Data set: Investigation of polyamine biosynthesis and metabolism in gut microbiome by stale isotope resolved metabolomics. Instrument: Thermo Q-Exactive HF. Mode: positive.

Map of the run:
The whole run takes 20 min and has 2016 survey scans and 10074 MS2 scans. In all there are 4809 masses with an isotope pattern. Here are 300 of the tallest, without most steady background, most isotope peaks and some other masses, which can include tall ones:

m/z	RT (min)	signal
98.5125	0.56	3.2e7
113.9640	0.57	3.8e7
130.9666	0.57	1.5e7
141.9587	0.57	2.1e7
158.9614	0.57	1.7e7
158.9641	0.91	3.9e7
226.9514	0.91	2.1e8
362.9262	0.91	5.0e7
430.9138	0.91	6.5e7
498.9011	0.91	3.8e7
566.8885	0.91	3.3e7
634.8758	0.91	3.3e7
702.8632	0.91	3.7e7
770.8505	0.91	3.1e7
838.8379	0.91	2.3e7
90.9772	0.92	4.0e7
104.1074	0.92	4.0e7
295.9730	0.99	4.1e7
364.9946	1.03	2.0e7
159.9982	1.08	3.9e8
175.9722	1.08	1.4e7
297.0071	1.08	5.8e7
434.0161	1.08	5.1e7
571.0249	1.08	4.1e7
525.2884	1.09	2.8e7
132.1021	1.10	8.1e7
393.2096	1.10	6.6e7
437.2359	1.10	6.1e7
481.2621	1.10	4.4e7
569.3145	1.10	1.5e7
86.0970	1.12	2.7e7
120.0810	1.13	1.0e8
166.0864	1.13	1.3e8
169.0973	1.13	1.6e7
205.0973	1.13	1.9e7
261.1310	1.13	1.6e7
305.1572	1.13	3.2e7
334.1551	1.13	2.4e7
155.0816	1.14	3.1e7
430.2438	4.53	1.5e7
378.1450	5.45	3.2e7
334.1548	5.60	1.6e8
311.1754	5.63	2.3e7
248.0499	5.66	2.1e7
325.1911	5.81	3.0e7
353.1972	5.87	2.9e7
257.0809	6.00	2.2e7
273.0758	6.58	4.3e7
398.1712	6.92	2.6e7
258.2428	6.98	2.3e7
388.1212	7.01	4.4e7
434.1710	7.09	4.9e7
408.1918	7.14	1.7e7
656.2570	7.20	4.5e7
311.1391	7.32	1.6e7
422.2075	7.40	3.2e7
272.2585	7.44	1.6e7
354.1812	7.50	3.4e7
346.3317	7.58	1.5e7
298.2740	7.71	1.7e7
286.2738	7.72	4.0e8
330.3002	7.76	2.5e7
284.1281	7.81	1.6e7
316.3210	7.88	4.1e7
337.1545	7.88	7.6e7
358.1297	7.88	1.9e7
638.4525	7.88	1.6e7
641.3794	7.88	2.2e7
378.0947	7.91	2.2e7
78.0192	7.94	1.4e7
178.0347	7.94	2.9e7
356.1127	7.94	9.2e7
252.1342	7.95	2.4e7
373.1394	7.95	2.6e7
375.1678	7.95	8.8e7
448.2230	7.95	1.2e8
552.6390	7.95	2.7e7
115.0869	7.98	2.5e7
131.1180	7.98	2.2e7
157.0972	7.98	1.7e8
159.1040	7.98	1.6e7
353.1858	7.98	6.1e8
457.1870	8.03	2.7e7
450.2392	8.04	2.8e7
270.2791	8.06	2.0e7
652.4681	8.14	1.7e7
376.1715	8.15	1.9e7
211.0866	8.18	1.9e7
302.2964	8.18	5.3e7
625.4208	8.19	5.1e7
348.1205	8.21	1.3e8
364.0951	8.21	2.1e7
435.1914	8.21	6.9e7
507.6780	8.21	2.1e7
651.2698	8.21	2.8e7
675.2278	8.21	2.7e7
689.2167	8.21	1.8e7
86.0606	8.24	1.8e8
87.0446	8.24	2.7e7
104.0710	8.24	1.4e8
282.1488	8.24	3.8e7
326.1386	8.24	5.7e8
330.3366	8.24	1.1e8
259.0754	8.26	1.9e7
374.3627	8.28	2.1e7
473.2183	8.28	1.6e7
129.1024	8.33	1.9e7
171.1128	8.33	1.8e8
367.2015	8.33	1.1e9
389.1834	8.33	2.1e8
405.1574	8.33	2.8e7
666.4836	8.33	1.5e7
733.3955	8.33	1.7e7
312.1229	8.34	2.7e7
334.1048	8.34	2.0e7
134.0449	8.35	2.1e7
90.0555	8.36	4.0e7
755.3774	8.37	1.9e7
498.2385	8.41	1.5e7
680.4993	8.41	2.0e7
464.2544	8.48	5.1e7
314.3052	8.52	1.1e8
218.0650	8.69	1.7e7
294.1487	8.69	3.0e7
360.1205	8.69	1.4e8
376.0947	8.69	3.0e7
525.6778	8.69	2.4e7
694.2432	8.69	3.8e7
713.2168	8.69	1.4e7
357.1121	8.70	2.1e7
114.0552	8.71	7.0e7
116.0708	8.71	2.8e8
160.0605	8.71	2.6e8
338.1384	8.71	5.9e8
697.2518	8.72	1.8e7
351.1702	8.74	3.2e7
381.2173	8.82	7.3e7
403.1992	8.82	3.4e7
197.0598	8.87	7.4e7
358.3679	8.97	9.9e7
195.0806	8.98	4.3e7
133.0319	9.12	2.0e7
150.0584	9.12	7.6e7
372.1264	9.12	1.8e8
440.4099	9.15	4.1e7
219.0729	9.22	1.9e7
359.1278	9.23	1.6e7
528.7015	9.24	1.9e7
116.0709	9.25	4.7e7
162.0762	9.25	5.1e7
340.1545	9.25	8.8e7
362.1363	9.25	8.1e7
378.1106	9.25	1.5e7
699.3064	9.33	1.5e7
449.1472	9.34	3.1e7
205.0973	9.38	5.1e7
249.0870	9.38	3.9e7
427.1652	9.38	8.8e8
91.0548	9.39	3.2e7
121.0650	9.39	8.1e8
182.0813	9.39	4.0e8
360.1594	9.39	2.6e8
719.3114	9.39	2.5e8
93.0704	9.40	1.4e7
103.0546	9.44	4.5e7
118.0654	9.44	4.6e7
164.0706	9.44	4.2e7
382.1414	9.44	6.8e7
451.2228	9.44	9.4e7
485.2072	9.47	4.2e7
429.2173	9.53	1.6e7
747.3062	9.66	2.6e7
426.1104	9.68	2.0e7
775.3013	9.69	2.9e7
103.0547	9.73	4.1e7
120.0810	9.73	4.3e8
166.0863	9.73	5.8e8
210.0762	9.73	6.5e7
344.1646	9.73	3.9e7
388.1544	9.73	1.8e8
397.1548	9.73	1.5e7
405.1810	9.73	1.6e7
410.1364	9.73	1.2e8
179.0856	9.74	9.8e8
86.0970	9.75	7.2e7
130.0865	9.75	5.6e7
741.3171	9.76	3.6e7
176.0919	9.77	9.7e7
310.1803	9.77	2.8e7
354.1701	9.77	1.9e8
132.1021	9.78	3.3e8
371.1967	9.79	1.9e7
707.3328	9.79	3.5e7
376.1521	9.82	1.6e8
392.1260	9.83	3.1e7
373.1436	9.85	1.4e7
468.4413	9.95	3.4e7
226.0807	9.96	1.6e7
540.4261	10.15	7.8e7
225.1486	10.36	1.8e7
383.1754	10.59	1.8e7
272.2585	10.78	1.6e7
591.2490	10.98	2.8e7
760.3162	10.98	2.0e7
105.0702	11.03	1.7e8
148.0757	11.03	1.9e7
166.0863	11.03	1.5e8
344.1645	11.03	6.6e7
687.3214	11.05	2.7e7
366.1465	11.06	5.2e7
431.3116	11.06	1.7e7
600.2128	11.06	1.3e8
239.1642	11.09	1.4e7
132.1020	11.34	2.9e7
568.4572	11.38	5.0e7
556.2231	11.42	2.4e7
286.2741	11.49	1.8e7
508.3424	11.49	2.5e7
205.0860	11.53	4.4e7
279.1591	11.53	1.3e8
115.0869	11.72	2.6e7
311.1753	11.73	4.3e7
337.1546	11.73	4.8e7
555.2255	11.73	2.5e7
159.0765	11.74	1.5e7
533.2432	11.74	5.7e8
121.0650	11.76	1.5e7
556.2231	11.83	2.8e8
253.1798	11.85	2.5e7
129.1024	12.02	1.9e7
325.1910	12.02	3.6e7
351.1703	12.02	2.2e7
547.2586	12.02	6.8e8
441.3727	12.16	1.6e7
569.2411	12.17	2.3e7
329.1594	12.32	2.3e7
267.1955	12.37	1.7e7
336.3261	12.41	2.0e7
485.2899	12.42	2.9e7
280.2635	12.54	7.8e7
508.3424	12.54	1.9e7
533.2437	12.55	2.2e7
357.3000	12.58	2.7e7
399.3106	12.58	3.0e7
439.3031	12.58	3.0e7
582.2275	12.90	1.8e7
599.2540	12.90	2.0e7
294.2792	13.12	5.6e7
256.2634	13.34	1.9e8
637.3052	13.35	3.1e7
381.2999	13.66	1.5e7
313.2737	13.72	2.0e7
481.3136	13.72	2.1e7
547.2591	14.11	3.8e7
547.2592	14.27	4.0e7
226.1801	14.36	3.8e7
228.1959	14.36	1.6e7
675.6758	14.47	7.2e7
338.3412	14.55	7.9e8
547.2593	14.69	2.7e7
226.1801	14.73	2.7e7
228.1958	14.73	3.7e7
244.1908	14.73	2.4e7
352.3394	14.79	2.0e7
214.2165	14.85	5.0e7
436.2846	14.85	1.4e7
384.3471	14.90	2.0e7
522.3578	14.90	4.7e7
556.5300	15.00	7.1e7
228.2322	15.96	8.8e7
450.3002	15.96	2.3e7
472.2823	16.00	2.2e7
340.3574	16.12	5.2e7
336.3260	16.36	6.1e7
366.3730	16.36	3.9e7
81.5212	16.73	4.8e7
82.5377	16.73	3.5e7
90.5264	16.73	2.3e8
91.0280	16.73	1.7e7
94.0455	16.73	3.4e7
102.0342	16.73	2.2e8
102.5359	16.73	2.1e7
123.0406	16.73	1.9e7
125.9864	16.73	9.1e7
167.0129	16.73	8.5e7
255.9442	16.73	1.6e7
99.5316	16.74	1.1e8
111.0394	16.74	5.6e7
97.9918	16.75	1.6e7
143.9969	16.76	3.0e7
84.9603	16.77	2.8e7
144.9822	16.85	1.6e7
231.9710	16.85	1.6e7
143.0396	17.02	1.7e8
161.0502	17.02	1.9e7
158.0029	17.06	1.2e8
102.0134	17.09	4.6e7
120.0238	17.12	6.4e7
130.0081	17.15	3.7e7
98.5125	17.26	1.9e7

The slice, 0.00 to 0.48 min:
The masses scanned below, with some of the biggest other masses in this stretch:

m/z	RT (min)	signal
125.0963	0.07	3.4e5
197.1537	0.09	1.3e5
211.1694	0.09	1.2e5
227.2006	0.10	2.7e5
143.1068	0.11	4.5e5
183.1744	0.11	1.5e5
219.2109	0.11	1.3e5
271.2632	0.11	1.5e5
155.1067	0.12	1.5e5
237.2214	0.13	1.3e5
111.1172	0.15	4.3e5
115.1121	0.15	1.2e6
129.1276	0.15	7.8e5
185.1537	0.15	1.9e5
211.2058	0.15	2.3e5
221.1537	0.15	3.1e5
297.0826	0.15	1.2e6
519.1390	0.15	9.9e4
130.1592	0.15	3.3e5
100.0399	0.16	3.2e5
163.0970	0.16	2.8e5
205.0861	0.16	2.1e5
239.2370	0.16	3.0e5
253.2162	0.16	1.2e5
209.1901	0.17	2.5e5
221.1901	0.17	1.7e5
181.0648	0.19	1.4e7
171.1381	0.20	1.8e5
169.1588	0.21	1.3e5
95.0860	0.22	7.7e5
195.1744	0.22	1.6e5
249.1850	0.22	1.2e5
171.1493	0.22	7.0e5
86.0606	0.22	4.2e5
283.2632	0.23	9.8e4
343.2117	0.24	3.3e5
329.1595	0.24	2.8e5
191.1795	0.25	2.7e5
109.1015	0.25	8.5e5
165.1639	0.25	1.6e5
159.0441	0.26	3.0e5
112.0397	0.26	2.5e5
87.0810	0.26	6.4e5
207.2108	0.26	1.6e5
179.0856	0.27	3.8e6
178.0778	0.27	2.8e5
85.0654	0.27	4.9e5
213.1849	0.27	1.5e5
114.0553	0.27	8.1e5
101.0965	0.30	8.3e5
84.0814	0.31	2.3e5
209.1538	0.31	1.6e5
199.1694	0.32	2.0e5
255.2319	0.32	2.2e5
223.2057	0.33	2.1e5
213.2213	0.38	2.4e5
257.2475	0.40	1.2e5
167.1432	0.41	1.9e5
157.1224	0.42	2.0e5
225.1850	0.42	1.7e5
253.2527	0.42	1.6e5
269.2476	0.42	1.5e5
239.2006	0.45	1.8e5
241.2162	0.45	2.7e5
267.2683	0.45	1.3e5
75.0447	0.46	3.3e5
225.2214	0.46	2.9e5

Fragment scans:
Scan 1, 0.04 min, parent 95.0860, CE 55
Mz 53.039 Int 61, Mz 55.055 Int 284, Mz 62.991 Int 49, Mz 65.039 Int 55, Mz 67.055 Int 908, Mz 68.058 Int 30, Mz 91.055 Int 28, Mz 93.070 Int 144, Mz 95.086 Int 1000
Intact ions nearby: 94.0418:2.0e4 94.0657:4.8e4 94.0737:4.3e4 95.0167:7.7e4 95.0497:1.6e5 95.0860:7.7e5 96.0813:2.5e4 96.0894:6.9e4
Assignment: Ion formula C7H11+; adduct and structure open. (p = 1.00).
Annotated peaks:
  53.039 = C4H5+
  55.055 = C4H7+
  65.039 = C5H5+
  67.055 = C5H7+
  95.086 = C7H11+ (precursor)

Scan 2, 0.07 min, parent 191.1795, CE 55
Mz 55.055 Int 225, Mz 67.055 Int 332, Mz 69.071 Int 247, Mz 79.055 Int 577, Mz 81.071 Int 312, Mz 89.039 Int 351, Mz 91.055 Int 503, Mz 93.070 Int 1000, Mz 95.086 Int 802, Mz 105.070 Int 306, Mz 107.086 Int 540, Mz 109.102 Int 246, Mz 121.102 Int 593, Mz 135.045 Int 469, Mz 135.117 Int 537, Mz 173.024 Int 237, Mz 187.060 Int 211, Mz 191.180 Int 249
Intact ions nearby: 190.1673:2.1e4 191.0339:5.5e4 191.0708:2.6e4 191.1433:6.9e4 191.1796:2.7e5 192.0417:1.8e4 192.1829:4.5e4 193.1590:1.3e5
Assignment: Ion formula C14H23+; adduct and structure open. (p = 1.00).
Annotated peaks:
  55.055 = C4H7+
  67.055 = C5H7+
  69.071 = C5H9+
  79.055 = C6H7+
  81.071 = C6H9+
  91.055 = C7H7+
  93.070 = C7H9+
  95.086 = C7H11+
  105.070 = C8H9+
  107.086 = C8H11+
  109.102 = C8H13+
  121.102 = C9H13+
  135.117 = C10H15+
  191.180 = C14H23+ (precursor)

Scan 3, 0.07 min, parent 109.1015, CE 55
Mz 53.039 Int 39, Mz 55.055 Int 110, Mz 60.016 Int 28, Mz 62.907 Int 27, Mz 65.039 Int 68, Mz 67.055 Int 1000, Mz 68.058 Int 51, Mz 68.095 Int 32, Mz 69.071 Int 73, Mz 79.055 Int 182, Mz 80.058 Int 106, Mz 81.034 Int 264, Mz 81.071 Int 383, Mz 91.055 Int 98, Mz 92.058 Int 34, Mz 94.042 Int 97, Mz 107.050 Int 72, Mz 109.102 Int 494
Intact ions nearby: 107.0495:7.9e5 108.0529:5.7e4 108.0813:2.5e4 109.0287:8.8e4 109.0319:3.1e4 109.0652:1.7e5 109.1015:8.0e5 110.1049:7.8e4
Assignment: Ion formula C8H13+; adduct and structure open. (p = 1.00).
Annotated peaks:
  55.055 = C4H7+
  65.039 = C5H5+
  67.055 = C5H7+
  69.071 = C5H9+
  79.055 = C6H7+
  81.071 = C6H9+
  109.102 = C8H13+ (precursor)

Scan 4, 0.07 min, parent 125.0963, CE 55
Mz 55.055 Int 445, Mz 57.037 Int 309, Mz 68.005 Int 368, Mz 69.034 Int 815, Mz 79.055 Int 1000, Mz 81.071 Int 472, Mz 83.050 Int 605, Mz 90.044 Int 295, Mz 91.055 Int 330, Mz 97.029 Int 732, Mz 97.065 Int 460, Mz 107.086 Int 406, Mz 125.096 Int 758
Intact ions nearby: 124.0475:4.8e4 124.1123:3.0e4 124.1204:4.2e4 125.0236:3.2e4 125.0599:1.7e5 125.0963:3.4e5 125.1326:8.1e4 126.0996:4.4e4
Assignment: Ion formula C8H13O+; adduct and structure open. (p = 0.99).
Annotated peaks:
  55.055 = C4H7+
  69.034 = C4H5O+
  79.055 = C6H7+
  81.071 = C6H9+
  83.050 = C5H7O+
  91.055 = C7H7+
  97.065 = C6H9O+
  107.086 = C8H11+
  125.096 = C8H13O+ (precursor)

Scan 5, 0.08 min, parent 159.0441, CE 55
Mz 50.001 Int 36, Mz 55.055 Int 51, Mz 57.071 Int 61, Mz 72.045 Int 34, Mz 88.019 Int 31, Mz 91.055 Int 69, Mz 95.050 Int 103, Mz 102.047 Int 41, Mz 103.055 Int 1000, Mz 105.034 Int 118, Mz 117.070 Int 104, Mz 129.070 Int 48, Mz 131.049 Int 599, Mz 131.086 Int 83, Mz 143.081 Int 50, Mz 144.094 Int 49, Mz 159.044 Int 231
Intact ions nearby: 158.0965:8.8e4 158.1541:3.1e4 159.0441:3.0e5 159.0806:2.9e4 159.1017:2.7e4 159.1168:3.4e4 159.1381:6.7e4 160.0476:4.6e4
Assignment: Ion formula C10H7O2+; adduct and structure open. (p = 1.00).
Annotated peaks:
  103.055 = C8H7+
  105.034 = C7H5O+
  131.049 = C9H7O+
  159.044 = C10H7O2+ (precursor)

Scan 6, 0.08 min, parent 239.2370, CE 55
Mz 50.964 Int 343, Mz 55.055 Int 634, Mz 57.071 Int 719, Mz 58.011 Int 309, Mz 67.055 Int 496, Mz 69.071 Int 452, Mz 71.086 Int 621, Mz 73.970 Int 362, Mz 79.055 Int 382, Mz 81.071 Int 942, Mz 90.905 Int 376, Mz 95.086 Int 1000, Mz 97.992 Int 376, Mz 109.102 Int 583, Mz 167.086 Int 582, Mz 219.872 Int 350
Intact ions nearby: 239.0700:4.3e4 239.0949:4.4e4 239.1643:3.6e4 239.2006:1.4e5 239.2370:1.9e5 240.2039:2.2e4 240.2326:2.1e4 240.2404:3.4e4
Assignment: Ion formula C16H31O+; adduct and structure open. (p = 0.99).
Annotated peaks:
  55.055 = C4H7+
  57.071 = C4H9+
  67.055 = C5H7+
  69.071 = C5H9+
  71.086 = C5H11+
  79.055 = C6H7+
  81.071 = C6H9+
  95.086 = C7H11+
  109.102 = C8H13+

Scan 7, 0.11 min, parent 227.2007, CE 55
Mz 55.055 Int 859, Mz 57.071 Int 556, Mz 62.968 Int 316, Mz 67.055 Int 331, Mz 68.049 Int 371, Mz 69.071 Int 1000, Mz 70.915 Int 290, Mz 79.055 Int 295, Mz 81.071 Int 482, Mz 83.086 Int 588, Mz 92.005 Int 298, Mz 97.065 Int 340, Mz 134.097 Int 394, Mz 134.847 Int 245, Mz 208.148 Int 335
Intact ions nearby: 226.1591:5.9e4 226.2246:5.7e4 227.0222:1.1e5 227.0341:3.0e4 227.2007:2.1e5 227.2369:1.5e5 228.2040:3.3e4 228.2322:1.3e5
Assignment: Ion formula C14H27O2+; adduct and structure open. (p = 0.99).
Candidates for C14H26O2 [M+H]+, with the chance of each:
  0.28 3,7-Dimethyloct-6-enyl butyrate, CCCC(=O)OCCC(C)CCC=C(C)C
  0.11 9E-Dodecenyl acetate, CCC=CCCCCCCCCOC(C)=O
  0.09 8E-Dodecenyl acetate, CCCC=CCCCCCCCOC(C)=O
  0.09 7E-Dodecenyl acetate, CCCCC=CCCCCCCOC(C)=O
  0.43 something else
Annotated peaks:
  55.055 = C4H7+
  57.071 = C4H9+
  67.055 = C5H7+
  69.071 = C5H9+
  79.055 = C6H7+
  81.071 = C6H9+
  83.086 = C6H11+
  97.065 = C6H9O+

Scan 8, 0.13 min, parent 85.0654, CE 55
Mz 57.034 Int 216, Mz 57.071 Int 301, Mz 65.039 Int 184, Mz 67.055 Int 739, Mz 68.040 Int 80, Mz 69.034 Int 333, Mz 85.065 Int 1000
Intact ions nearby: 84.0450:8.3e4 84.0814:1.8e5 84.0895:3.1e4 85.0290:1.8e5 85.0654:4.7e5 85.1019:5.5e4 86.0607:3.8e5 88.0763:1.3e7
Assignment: C5H9O+; most likely C5H8O as [M+H]+. No structure assigned. (p = 0.84).
Candidates for C5H8O [M+H]+, with the chance of each:
  0.21 pent-3-en-2-one, CC=CC(C)=O
  0.09 Ethyl vinyl ketone, C=CC(=O)CC
  0.08 1-methylbicyclo[1.1.0]butan-2-ol, CC12CC1C2O
  0.07 4-Penten-2-one, C=CCC(C)=O
  0.07 2-methylbicyclo[1.1.0]butan-1-ol, CC1C2CC12O
  0.48 something else
Annotated peaks:
  57.034 = C3H5O+
  57.071 = C4H9+
  67.055 = C5H7+
  69.034 = C4H5O+
  85.065 = C5H9O+ (precursor)

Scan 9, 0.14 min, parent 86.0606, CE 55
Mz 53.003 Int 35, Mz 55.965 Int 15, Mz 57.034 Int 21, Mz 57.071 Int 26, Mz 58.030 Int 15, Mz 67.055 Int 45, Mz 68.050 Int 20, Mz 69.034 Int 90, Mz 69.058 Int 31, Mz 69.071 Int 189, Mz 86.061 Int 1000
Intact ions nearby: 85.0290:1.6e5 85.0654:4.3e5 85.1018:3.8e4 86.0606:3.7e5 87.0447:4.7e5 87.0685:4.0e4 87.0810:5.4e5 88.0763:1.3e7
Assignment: C4H8NO+; most likely C4H7NO as [M+H]+. No structure assigned.

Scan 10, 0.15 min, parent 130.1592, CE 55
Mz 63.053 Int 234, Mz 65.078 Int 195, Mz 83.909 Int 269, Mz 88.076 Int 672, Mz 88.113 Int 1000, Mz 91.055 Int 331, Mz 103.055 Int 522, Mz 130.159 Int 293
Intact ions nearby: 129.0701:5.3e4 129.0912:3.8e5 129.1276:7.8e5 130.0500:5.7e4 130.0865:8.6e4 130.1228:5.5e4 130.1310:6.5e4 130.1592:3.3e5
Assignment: Ion formula C8H20N+; adduct and structure open. The spectrum may be mixed.

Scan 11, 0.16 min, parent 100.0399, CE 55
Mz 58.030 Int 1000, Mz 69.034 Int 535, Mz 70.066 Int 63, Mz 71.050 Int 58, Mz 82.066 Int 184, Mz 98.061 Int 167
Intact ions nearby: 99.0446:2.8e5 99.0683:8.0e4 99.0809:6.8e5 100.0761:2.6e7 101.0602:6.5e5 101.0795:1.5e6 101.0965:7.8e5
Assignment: Neutral losses: C2H2O to 58.030. Small ions: 69.034 C4H5O+. No confident formula. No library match. The spectrum may be mixed.

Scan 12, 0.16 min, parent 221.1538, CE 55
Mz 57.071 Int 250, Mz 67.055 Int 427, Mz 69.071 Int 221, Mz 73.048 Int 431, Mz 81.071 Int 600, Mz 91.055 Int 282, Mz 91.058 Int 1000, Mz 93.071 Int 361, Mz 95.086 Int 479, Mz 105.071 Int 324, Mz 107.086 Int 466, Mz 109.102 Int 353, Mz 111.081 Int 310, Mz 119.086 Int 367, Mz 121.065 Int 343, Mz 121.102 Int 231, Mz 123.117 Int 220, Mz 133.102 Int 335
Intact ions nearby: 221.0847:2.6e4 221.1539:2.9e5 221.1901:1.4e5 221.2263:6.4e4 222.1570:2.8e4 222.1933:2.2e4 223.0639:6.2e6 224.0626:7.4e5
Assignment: Ion formula C14H21O2+; adduct and structure open. (p = 0.98).
Annotated peaks:
  57.071 = C4H9+
  67.055 = C5H7+
  69.071 = C5H9+
  81.071 = C6H9+
  91.055 = C7H7+
  93.071 = C7H9+
  95.086 = C7H11+
  105.071 = C8H9+
  107.086 = C8H11+
  109.102 = C8H13+
  111.081 = C7H11O+
  119.086 = C9H11+
  121.065 = C8H9O+
  121.102 = C9H13+
  123.117 = C9H15+
  133.102 = C10H13+

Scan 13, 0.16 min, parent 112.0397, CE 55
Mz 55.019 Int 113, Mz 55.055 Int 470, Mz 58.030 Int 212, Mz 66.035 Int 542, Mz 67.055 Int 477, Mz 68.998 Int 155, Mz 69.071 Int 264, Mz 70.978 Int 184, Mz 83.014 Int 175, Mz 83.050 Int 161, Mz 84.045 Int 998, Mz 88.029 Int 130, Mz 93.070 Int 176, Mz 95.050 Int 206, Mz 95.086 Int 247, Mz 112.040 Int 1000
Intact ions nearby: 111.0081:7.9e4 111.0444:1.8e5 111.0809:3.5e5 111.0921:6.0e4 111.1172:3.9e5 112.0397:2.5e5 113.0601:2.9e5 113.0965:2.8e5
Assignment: C5H6NO2+; most likely C5H5NO2 as [M+H]+. No structure assigned.

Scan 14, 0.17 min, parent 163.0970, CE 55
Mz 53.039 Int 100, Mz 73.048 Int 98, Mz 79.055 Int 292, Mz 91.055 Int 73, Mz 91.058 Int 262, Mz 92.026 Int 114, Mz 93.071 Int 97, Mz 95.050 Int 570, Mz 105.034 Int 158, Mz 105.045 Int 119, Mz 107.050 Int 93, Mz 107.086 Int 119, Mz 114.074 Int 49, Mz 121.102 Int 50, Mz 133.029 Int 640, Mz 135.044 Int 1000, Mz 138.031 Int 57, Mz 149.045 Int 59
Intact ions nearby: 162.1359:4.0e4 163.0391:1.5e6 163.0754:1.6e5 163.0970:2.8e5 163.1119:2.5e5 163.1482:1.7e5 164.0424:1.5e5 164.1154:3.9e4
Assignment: Small ions: 105.045 C6H5N2+. No confident formula. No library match. The spectrum may be mixed.

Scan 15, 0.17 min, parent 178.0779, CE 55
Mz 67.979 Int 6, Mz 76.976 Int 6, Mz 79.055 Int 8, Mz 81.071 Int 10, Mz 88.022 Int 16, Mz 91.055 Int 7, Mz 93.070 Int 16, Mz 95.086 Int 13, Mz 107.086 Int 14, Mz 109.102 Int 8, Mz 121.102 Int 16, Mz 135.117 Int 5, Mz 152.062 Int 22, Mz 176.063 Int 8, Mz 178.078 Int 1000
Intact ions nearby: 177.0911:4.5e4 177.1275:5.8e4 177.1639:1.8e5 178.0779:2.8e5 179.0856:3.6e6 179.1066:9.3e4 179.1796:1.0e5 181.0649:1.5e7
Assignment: No confident formula. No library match.

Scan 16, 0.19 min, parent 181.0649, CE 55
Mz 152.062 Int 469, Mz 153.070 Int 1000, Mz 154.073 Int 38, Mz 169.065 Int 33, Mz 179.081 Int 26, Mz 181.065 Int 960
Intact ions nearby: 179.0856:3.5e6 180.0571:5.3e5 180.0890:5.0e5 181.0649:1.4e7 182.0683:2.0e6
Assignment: C13H9O+; most likely C13H8O as [M+H]+. No structure assigned. (p = 0.83).
Candidates for C13H8O [M+H]+, with the chance of each:
  0.22 Fluorenone, O=C1c2ccccc2-c2ccccc21
  0.09 Phenalen-1-one, O=C1C=Cc2cccc3cccc1c23
  0.03 2-phenylbicyclo[4.1.0]hepta-1(6),2,4-trien-7-one, O=c1c2cccc(-c3ccccc3)c12
  0.66 something else
Annotated peaks:
  152.062 = C12H8+•
  153.070 = C12H9+
  181.065 = C13H9O+ (precursor)

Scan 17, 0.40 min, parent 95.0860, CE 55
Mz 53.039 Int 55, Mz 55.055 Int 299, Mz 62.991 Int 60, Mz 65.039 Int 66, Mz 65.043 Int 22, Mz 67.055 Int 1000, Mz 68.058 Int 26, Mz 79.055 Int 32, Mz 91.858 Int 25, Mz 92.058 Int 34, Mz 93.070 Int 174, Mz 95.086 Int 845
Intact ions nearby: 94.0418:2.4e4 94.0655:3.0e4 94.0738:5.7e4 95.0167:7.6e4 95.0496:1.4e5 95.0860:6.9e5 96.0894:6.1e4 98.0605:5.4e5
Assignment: Ion formula C7H11+; adduct and structure open. (p = 1.00).
Annotated peaks:
  53.039 = C4H5+
  55.055 = C4H7+
  65.039 = C5H5+
  67.055 = C5H7+
  95.086 = C7H11+ (precursor)

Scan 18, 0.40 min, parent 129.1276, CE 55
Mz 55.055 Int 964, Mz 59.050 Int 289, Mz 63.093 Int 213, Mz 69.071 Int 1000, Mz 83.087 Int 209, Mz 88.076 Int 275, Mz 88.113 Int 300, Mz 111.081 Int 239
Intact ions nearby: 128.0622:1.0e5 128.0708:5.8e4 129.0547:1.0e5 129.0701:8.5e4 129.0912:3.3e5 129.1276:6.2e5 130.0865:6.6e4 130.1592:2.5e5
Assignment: C8H17O+; most likely C8H16O as [M+H]+. No structure assigned. (p = 0.92). Class: Organooxygen compounds.
Candidates for C8H16O [M+H]+, with the chance of each:
  0.23 1-Octen-3-ol, C=CC(O)CCCCC
  0.07 2-Octanone, CCCCCCC(C)=O
  0.04 5-Methylheptan-2-one, CCC(C)CCC(C)=O
  0.66 something else
Annotated peaks:
  55.055 = C4H7+
  59.050 = C3H7O+
  69.071 = C5H9+
  83.087 = C6H11+

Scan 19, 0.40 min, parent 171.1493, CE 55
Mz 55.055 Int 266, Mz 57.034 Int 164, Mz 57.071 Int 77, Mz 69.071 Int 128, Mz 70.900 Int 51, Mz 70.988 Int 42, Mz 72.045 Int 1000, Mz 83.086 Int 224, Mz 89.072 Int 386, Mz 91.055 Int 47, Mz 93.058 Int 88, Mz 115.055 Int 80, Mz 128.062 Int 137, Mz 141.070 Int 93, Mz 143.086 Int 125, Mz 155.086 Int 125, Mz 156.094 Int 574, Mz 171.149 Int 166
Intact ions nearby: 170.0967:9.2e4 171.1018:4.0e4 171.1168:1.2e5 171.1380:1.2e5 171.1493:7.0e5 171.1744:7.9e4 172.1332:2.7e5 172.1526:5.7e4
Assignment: C9H19N2O+; most likely C9H18N2O as [M+H]+. No structure assigned. (p = 0.96).
Candidates for C9H18N2O [M+H]+, with the chance of each:
  0.36 3-Cyclohexyl-1,1-dimethylurea, CN(C)C(=O)NC1CCCCC1
  0.64 something else
Annotated peaks:
  55.055 = C4H7+
  57.034 = C3H5O+
  57.071 = C4H9+
  69.071 = C5H9+
  72.045 = C3H6NO+
  83.086 = C6H11+
  89.072 = C3H9N2O+
  91.055 = C7H7+
  171.149 = C9H19N2O+ (precursor)

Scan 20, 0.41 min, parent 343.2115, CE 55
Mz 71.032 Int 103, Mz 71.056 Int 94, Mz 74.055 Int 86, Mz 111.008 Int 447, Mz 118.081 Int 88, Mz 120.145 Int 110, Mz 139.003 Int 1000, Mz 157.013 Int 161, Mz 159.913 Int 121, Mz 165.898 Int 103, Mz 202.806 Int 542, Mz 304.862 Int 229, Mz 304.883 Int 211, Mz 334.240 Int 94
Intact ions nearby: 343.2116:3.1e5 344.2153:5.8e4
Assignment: Ion formula C18H31O6+; adduct and structure open. (p = 0.94). Class: Carboxylic acids and derivatives.
Annotated peaks:
  111.008 = C5H3O3+
  157.013 = C6H5O5+

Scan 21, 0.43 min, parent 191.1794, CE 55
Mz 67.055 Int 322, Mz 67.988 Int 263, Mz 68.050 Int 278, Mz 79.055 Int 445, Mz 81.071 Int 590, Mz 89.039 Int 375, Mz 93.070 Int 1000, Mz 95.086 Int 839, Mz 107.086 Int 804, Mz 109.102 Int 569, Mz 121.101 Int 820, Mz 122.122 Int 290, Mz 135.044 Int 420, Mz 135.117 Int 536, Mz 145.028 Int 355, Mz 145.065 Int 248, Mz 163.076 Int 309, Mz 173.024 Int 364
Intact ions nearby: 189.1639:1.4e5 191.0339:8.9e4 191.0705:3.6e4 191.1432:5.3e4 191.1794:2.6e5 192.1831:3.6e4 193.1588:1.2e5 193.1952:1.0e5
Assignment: Ion formula C14H23+; adduct and structure open. (p = 1.00).
Annotated peaks:
  67.055 = C5H7+
  79.055 = C6H7+
  81.071 = C6H9+
  93.070 = C7H9+
  95.086 = C7H11+
  107.086 = C8H11+
  109.102 = C8H13+
  121.101 = C9H13+
  135.117 = C10H15+

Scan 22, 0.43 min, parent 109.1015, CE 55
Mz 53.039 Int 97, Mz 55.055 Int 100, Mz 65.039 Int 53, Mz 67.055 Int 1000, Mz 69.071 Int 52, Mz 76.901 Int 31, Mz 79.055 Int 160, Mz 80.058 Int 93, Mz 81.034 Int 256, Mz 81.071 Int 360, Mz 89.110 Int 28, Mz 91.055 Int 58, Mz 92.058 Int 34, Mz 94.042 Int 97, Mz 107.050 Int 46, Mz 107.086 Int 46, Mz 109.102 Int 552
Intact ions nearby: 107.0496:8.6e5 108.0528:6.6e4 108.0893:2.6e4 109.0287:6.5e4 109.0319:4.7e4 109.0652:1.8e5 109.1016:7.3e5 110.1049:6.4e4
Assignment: Ion formula C8H13+; adduct and structure open. (p = 1.00).
Annotated peaks:
  53.039 = C4H5+
  55.055 = C4H7+
  65.039 = C5H5+
  67.055 = C5H7+
  69.071 = C5H9+
  79.055 = C6H7+
  81.071 = C6H9+
  109.102 = C8H13+ (precursor)

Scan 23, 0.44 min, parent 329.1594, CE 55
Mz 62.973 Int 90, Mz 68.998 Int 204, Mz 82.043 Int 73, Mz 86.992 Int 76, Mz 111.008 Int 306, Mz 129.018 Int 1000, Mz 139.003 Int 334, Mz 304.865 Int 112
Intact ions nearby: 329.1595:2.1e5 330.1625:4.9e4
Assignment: Ion formula C16H25O7+; adduct and structure open. (p = 0.99). Class: Carboxylic acids and derivatives.
Candidates for C16H26O8 [M+H-H2O]+, with the chance of each:
  0.10 CCCCCCCCOC(=O)CC(O)(CC(=O)OC(C)=O)C(=O)O
  0.09 CCCCOC(=O)CC(O)(CC(=O)OCCCC)C(=O)OC(C)=O
  0.09 CCCCOC(=O)CC(O)(CC(=O)OC(C)=O)C(=O)OCCCC
  0.05 3-acetyloxycarbonyl-3-hydroxy-5-octoxy-5-oxopentanoic acid, CCCCCCCCOC(=O)CC(O)(CC(=O)O)C(=O)OC(C)=O
  0.05 CCCCC(CC)COC(=O)CC(O)(CC(=O)OC(C)=O)C(=O)O
  0.62 something else
Annotated peaks:
  68.998 = C3HO2+
  111.008 = C5H3O3+
  129.018 = C5H5O4+

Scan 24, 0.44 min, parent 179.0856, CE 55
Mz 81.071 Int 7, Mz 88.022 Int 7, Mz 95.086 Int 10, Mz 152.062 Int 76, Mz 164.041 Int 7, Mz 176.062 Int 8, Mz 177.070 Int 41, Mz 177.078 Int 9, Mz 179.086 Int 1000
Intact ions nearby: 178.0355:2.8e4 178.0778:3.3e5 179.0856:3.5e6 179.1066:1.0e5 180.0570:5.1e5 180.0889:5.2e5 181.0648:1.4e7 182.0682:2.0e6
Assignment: Ion formula C14H11+; adduct and structure open. Possibly formed in the source. (p = 1.00).
Annotated peaks:
  152.062 = C12H8+•
  179.086 = C14H11+ (precursor)

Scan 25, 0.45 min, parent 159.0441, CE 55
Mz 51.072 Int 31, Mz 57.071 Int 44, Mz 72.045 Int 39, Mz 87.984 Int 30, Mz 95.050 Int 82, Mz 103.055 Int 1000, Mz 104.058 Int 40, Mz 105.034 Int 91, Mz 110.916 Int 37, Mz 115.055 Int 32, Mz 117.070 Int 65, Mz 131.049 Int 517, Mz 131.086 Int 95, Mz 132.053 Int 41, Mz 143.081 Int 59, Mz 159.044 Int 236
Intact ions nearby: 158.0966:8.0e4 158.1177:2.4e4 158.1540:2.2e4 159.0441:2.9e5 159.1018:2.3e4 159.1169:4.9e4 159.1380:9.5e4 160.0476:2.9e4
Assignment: Ion formula C10H7O2+; adduct and structure open. (p = 1.00).
Annotated peaks:
  103.055 = C8H7+
  105.034 = C7H5O+
  131.049 = C9H7O+
  159.044 = C10H7O2+ (precursor)

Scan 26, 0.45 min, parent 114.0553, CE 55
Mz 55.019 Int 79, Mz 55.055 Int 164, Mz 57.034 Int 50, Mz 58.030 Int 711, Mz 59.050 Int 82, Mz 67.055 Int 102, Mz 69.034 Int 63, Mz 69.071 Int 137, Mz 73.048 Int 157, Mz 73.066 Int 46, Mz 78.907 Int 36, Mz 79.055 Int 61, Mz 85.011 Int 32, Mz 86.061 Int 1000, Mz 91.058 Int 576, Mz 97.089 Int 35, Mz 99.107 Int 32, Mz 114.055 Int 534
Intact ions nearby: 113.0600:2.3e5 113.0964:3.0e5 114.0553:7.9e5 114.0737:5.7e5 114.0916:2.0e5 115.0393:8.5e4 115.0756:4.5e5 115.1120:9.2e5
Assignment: Ion formula C5H8NO2+; adduct and structure open. (p = 0.98).
Candidates, with the chance of each:
  0.18 4-(methylamino)-4-oxobutanoic acid, CNC(=O)CCC(=O)O as [M+H-H2O]+
  0.06 N-Methylsuccinimide, CN1C(=O)CCC1=O as [M+H]+
  0.76 something else
Annotated peaks:
  55.019 = C3H3O+
  55.055 = C4H7+
  57.034 = C3H5O+
  58.030 = C2H4NO+
  59.050 = C3H7O+
  69.034 = C4H5O+
  86.061 = C4H8NO+
  114.055 = C5H8NO2+ (precursor)

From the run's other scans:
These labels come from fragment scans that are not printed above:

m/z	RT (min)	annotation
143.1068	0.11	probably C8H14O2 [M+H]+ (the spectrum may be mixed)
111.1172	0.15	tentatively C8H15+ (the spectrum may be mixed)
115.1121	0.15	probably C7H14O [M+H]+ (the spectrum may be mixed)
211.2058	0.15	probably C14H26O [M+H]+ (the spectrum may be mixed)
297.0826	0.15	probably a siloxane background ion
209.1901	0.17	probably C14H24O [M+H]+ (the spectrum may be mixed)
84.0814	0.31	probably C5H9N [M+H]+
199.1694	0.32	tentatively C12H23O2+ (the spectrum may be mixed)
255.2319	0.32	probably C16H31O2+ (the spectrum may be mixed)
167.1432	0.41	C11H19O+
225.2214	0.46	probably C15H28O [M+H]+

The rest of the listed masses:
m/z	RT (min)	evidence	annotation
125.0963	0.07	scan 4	C8H13O+
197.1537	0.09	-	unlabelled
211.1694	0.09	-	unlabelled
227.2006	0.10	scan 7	C14H27O2+
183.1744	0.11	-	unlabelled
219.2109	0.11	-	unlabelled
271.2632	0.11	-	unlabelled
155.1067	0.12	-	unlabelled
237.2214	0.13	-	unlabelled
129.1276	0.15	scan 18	probably C8H16O [M+H]+
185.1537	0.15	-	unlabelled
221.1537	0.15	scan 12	C14H21O2+
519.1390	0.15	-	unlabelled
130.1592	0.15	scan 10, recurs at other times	probably C8H20N+ (the spectrum may be mixed) (perhaps background, or a peak's tail)
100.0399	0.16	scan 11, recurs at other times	unlabelled (perhaps background, or a peak's tail)
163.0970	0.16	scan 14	unlabelled
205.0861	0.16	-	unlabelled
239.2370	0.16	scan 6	C16H31O+
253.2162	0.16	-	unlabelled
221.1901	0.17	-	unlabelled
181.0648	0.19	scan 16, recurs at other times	probably C13H8O [M+H]+ (perhaps background, or a peak's tail)
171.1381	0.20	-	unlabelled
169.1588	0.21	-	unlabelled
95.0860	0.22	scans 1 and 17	C7H11+
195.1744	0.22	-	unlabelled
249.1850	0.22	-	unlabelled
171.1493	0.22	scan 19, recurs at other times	probably C9H18N2O [M+H]+ (perhaps background, or a peak's tail)
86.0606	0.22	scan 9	probably C4H7NO [M+H]+
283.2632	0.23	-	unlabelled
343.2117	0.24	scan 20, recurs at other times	C18H31O6+ (perhaps background, or a peak's tail)
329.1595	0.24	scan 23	C16H25O7+
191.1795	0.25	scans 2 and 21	C14H23+
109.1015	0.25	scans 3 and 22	C8H13+
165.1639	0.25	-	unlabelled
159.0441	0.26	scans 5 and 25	C10H7O2+
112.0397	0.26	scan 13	probably C5H5NO2 [M+H]+
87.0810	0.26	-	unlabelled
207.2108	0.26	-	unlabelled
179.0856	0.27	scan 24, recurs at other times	C14H11+ (perhaps background, or a peak's tail)
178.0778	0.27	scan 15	unlabelled
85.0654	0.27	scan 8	probably C5H8O [M+H]+
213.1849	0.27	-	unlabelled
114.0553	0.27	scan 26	C5H8NO2+
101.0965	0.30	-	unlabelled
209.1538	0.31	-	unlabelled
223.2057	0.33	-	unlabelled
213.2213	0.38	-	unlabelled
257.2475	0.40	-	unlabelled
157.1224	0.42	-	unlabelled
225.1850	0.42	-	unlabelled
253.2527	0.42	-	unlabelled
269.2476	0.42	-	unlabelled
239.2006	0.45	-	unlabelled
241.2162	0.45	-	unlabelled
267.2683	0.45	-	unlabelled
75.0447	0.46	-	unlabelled